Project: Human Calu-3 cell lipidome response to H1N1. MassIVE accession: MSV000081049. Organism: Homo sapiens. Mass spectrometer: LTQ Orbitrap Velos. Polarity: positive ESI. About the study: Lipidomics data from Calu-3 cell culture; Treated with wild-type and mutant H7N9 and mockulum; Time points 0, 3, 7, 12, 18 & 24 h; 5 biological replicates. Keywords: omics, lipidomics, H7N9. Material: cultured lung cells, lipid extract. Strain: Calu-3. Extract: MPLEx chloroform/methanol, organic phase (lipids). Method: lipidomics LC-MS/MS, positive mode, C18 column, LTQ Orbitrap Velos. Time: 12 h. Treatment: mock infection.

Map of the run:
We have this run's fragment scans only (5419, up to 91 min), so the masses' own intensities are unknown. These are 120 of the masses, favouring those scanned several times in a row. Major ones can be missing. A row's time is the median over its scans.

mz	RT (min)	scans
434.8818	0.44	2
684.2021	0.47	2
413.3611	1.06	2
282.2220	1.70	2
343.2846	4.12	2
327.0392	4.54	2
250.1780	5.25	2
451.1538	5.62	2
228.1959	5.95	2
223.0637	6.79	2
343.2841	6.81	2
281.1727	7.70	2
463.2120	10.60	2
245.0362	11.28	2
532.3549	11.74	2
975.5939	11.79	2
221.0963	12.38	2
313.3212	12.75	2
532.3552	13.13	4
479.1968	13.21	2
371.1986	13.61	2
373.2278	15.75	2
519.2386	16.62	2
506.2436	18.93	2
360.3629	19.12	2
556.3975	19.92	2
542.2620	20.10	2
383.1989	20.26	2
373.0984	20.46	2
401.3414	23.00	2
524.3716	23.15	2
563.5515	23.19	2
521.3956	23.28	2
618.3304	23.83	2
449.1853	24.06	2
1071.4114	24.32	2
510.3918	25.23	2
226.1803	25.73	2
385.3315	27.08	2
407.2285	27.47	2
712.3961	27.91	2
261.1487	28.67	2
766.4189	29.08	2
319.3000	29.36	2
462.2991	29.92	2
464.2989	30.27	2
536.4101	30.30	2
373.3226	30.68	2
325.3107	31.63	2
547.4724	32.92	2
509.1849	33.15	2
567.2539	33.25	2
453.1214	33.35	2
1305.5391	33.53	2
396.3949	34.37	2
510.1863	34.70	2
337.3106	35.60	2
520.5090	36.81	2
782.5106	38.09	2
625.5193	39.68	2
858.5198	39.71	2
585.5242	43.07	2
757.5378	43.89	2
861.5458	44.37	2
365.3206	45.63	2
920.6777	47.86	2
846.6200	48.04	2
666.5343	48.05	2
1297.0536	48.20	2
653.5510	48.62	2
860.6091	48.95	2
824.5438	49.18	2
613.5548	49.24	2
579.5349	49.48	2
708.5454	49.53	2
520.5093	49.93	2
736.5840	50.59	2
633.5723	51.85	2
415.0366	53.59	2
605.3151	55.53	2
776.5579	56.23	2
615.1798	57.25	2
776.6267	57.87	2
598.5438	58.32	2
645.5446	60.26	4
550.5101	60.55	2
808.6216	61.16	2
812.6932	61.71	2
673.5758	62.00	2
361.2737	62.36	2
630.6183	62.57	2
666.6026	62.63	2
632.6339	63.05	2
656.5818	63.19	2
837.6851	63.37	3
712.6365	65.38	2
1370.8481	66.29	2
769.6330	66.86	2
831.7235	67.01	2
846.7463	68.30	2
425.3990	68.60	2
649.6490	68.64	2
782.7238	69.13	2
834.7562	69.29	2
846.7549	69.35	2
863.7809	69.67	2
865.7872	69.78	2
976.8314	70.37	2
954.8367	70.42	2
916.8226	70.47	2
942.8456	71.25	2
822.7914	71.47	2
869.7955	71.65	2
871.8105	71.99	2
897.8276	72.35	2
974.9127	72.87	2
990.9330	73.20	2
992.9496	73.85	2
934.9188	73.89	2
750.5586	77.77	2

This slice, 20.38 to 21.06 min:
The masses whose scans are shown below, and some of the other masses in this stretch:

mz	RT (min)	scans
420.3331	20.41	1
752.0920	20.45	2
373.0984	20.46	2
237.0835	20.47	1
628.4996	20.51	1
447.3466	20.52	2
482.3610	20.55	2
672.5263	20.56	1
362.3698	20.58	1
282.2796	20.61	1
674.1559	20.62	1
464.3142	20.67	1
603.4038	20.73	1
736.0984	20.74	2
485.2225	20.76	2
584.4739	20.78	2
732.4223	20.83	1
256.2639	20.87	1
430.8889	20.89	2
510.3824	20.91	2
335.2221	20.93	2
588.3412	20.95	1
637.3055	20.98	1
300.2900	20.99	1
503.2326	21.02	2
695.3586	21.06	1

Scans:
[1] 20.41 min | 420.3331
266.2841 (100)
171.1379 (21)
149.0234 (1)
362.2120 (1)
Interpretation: Ion formula probably C22H46NO6+. Estimated probability 0.65.
Peaks: 171.1379 C10H19O2+; 266.2841 C18H36N+ (loss of C4H10O6)

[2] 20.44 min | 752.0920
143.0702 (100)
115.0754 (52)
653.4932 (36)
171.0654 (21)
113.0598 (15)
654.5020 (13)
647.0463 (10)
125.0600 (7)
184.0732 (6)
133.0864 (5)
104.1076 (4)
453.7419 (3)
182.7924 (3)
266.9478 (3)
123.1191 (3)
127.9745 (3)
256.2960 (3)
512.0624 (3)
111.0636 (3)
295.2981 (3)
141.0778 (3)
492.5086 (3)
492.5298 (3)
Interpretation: Small ions: 143.0702 C7H11O3+, 125.0600 C7H9O2+, 115.0754 C6H11O2+, 113.0598 C6H9O2+. Formula: undetermined. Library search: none.

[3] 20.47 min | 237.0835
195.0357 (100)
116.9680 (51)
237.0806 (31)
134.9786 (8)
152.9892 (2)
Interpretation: Reads as inorganic or metal-containing ion. Estimated probability 0.93.

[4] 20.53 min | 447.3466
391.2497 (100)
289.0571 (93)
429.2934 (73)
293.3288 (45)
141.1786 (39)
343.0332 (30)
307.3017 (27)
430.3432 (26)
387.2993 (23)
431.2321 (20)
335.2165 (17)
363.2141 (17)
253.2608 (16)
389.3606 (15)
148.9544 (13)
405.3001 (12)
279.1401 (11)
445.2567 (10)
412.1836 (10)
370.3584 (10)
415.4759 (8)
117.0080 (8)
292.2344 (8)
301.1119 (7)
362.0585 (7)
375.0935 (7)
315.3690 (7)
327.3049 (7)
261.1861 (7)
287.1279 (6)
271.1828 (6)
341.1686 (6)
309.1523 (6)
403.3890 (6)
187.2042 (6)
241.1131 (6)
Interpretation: Ion formula probably C28H47O4+. A better scan would help confirm this. Much of the strong signal is not assigned to this ion.

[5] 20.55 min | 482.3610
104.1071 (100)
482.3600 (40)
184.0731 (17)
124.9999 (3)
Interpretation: Likely the lipid LPC O-16:0 (C24H52NO6P, [M+H]+). Estimated probability 0.84.
Peaks: 104.1071 C5H14NO+; 184.0731 C5H15NO4P+; 482.3600 precursor

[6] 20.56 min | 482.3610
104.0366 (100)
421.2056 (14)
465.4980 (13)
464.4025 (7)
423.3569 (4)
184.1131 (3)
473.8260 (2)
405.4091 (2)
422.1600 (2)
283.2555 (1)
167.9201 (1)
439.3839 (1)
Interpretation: Ion formula C24H53NO6P+; adduct and structure open. A better scan would help confirm this. Much of the strong signal is not assigned to this ion.

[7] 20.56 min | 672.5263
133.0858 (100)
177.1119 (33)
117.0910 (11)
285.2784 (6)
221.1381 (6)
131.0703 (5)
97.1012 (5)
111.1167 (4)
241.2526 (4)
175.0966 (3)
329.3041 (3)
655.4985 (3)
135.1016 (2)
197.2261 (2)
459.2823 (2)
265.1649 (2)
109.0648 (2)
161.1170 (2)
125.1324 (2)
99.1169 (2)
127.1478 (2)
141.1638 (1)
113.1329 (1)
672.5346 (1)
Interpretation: Ion C34H74NO11+, likely [M+NH4]+ of C34H70O11; structure open. Estimated probability 0.94. Likely class: Organooxygen compounds.
Candidates for C34H70O11 [M+NH4]+, with the chance of each: CCCCCCCCCCCCCCOCCOCCOCCOCCOCCOCCOCCOCCOCCOCCO (0.49); something else (0.51)
Peaks: 97.1012 C7H13+; 111.1167 C8H15+; 117.0910 C6H13O2+; 131.0703 C6H11O3+; 133.0858 C6H13O3+; 177.1119 C8H17O4+; 221.1381 C10H21O5+; 285.2784 C18H37O2+

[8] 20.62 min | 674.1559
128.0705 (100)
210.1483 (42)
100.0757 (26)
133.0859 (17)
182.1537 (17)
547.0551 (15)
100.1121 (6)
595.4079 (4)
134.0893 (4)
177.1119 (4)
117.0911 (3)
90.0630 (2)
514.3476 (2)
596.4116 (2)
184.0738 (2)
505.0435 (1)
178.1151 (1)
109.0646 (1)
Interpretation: Precursor ion composition C27H32NO19+; no structure assigned.
Peaks: 133.0859 C6H13O3+; 182.1537 C11H20NO+; 210.1483 C12H20NO2+; 547.0551 C20H19O18+ (loss of C7H13NO)

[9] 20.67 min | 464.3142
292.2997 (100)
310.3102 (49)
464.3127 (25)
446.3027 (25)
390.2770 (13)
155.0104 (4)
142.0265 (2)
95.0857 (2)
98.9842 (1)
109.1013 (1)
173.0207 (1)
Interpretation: Lipid LPE O-18:2 (C23H46NO6P, [M+H]+); chains and positions are not fixed. Estimated probability 0.95.
Peaks: 155.0104 C3H8O5P+; 292.2997 C20H38N+ (loss of C3H9O6P); 310.3102 C20H40NO+ (loss of C3H7O5P); 390.2770 C20H41NO4P+ (loss of C3H6O2); 446.3027 C23H45NO5P+ (loss of H2O); 464.3127 precursor

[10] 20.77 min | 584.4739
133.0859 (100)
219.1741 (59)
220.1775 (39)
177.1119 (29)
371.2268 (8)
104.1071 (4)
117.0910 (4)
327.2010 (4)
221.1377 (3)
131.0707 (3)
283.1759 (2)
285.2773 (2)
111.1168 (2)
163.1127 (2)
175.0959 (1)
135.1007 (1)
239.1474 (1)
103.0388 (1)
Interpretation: Ion C30H66NO9+, likely [M+NH4]+ of C30H62O9; structure open. Estimated probability 0.83. Likely class: Organooxygen compounds.
Candidates for C30H62O9 [M+NH4]+, with the chance of each: CCCCCCCCCCCCCCOCCOCCOCCOCCOCCOCCOCCOCCO (0.50); something else (0.50)
Peaks: 133.0859 C6H13O3+; 177.1119 C8H17O4+; 219.1741 C15H23O+; 371.2268 C16H35O9+

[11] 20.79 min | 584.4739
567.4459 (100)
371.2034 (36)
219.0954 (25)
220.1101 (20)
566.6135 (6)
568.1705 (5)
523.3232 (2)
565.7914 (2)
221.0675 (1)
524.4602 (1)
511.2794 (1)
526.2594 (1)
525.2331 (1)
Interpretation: Ion C30H66NO9+, likely [M+NH4]+ of C30H62O9; structure open. A better scan would help confirm this. Estimated probability 0.78.
Candidates for C30H62O9 [M+NH4]+, with the chance of each: CCCCCCCCCCCCCCOCCOCCOCCOCCOCCOCCOCCOCCO (0.36); something else (0.64)
Peaks: 220.1101 C13H16O3+•; 567.4459 C30H63O9+ (loss of NH3)

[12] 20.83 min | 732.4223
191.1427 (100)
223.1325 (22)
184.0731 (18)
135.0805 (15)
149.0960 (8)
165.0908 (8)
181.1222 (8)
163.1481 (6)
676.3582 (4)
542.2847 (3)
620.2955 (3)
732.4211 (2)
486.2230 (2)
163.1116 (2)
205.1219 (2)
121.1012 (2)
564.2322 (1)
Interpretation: Ion C42H58N3O8+, likely [M+H]+ of C42H57N3O8; structure open. Estimated probability 0.77.
Candidates for C42H57N3O8 [M+H]+, with the chance of each: Cc1cc(C(C)(C)C)c(O)c(C)c1Cn1c(=O)n(Cc2c(C)cc(C(C)(C)C)c(O)c2C)c(=O)n(Cc2c(C)c(O)c(C(C)(C)CO)c(O)c2C)c1=O (in silico) (0.16); something else (0.84)
Peaks: 135.0805 C9H11O+; 149.0960 C10H13O+; 163.1481 C12H19+; 165.0908 C10H13O2+; 181.1222 C11H17O2+; 191.1427 C13H19O+; 223.1325 C13H19O3+; 732.4211 precursor

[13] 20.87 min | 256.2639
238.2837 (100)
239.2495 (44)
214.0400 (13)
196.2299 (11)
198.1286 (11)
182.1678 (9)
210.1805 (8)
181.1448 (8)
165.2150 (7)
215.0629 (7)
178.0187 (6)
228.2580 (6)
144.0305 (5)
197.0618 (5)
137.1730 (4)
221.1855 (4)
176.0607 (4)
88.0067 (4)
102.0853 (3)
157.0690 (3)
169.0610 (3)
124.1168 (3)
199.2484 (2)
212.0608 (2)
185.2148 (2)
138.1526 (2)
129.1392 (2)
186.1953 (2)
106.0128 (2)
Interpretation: Ion formula probably C16H34NO+.

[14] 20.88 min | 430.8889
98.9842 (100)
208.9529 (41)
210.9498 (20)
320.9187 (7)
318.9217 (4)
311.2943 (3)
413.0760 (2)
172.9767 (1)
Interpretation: Reads as inorganic or metal-containing ion. Estimated probability 0.80.

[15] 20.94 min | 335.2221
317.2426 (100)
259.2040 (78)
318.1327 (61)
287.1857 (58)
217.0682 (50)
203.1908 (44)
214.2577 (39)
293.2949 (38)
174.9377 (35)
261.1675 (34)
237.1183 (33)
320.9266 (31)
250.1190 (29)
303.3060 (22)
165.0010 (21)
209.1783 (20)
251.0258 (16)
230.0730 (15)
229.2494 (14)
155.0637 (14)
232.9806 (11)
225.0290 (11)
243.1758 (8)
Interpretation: Ion formula probably C20H31O4+. A better scan would help confirm this.

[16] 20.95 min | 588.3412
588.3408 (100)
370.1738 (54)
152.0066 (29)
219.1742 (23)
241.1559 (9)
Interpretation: [M+Na]+ of C33H47N3O5, probably CC(C)(C)c1cc(Cn2c(=O)[nH]c(=O)n(Cc3cc(C(C)(C)C)c(O)c(C(C)(C)C)c3)c2=O)cc(C(C)(C)C)c1O. Estimated probability 0.75. Likely class: Benzene and substituted derivatives.
Candidates for C33H47N3O5 [M+Na]+, with the chance of each: CC(C)(C)c1cc(Cn2c(=O)[nH]c(=O)n(Cc3cc(C(C)(C)C)c(O)c(C(C)(C)C)c3)c2=O)cc(C(C)(C)C)c1O (0.75); something else (0.25)
Peaks: 152.0066 C3H3N3NaO3+; 219.1742 C15H23O+; 370.1738 C18H25N3NaO4+; 588.3408 precursor

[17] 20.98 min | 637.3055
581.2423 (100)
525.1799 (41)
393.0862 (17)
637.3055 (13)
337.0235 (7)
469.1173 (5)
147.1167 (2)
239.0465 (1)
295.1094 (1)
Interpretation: Precursor loses C4H8 to 581.2423. Ranked ion formulas (unconfirmed): C27H50NaO15+ 0.40. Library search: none.

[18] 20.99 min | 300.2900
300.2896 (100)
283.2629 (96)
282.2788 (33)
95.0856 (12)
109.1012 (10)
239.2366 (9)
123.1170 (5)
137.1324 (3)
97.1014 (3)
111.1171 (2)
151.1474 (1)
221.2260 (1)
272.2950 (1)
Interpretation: [M+H]+ of C18H37NO2; a weak lead is Palmitoylethanolamide, CCCCCCCCCCCCCCCC(=O)NCCO or something close to it. Estimated probability 0.67. Likely class: Organonitrogen compounds.
Peaks: 95.0856 C7H11+; 109.1012 C8H13+; 123.1170 C9H15+; 239.2366 C16H31O+ (loss of C2H7NO); 282.2788 C18H36NO+ (loss of H2O); 283.2629 C18H35O2+ (loss of NH3); 300.2896 precursor

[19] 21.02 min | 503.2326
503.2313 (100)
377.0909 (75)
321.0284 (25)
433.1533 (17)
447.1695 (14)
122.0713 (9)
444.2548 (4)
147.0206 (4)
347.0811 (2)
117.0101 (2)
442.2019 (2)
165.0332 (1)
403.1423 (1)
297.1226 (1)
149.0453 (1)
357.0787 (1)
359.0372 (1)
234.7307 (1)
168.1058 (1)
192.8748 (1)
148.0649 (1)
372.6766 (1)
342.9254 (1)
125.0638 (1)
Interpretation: Precursor loses C4H8 to 447.1695. Small ions: 122.0713 C6H8N3+. Formula: undetermined. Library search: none.

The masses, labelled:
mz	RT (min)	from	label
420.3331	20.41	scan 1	tentatively C22H46NO6+
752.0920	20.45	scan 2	unassigned
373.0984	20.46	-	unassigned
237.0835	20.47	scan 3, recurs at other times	probably an inorganic or metal-containing ion (perhaps background, or a peak's tail)
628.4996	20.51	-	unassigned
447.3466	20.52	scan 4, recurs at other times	tentatively C28H47O4+ (the spectrum may be mixed) (perhaps background, or a peak's tail)
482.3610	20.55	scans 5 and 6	likely LPC O-16:0, C24H52NO6P [M+H]+
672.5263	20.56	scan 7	probably C34H70O11 [M+NH4]+
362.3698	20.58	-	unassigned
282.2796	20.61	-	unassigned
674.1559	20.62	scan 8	C27H32NO19+
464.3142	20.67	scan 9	LPE O-18:2, C23H46NO6P [M+H]+
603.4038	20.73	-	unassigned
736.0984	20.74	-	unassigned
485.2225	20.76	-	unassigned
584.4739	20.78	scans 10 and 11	probably C30H62O9 [M+NH4]+
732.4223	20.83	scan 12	probably C42H57N3O8 [M+H]+
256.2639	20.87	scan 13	tentatively C16H34NO+
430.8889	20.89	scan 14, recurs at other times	probably an inorganic or metal-containing ion (perhaps background, or a peak's tail)
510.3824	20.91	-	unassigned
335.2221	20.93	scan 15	tentatively C20H31O4+
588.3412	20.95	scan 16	likely CC(C)(C)c1cc(Cn2c(=O)[nH]c(=O)n(Cc3cc(C(C)(C)C)c(O)c(C(C)(C)C)c3)c2=O)cc(C(C)(C)C)c1O, C33H47N3O5 [M+Na]+, usually a lab contaminant
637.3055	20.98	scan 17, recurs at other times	unassigned (perhaps background, or a peak's tail)
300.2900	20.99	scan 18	tentatively Palmitoylethanolamide or an isomer, C18H37NO2 [M+H]+
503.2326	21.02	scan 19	unassigned
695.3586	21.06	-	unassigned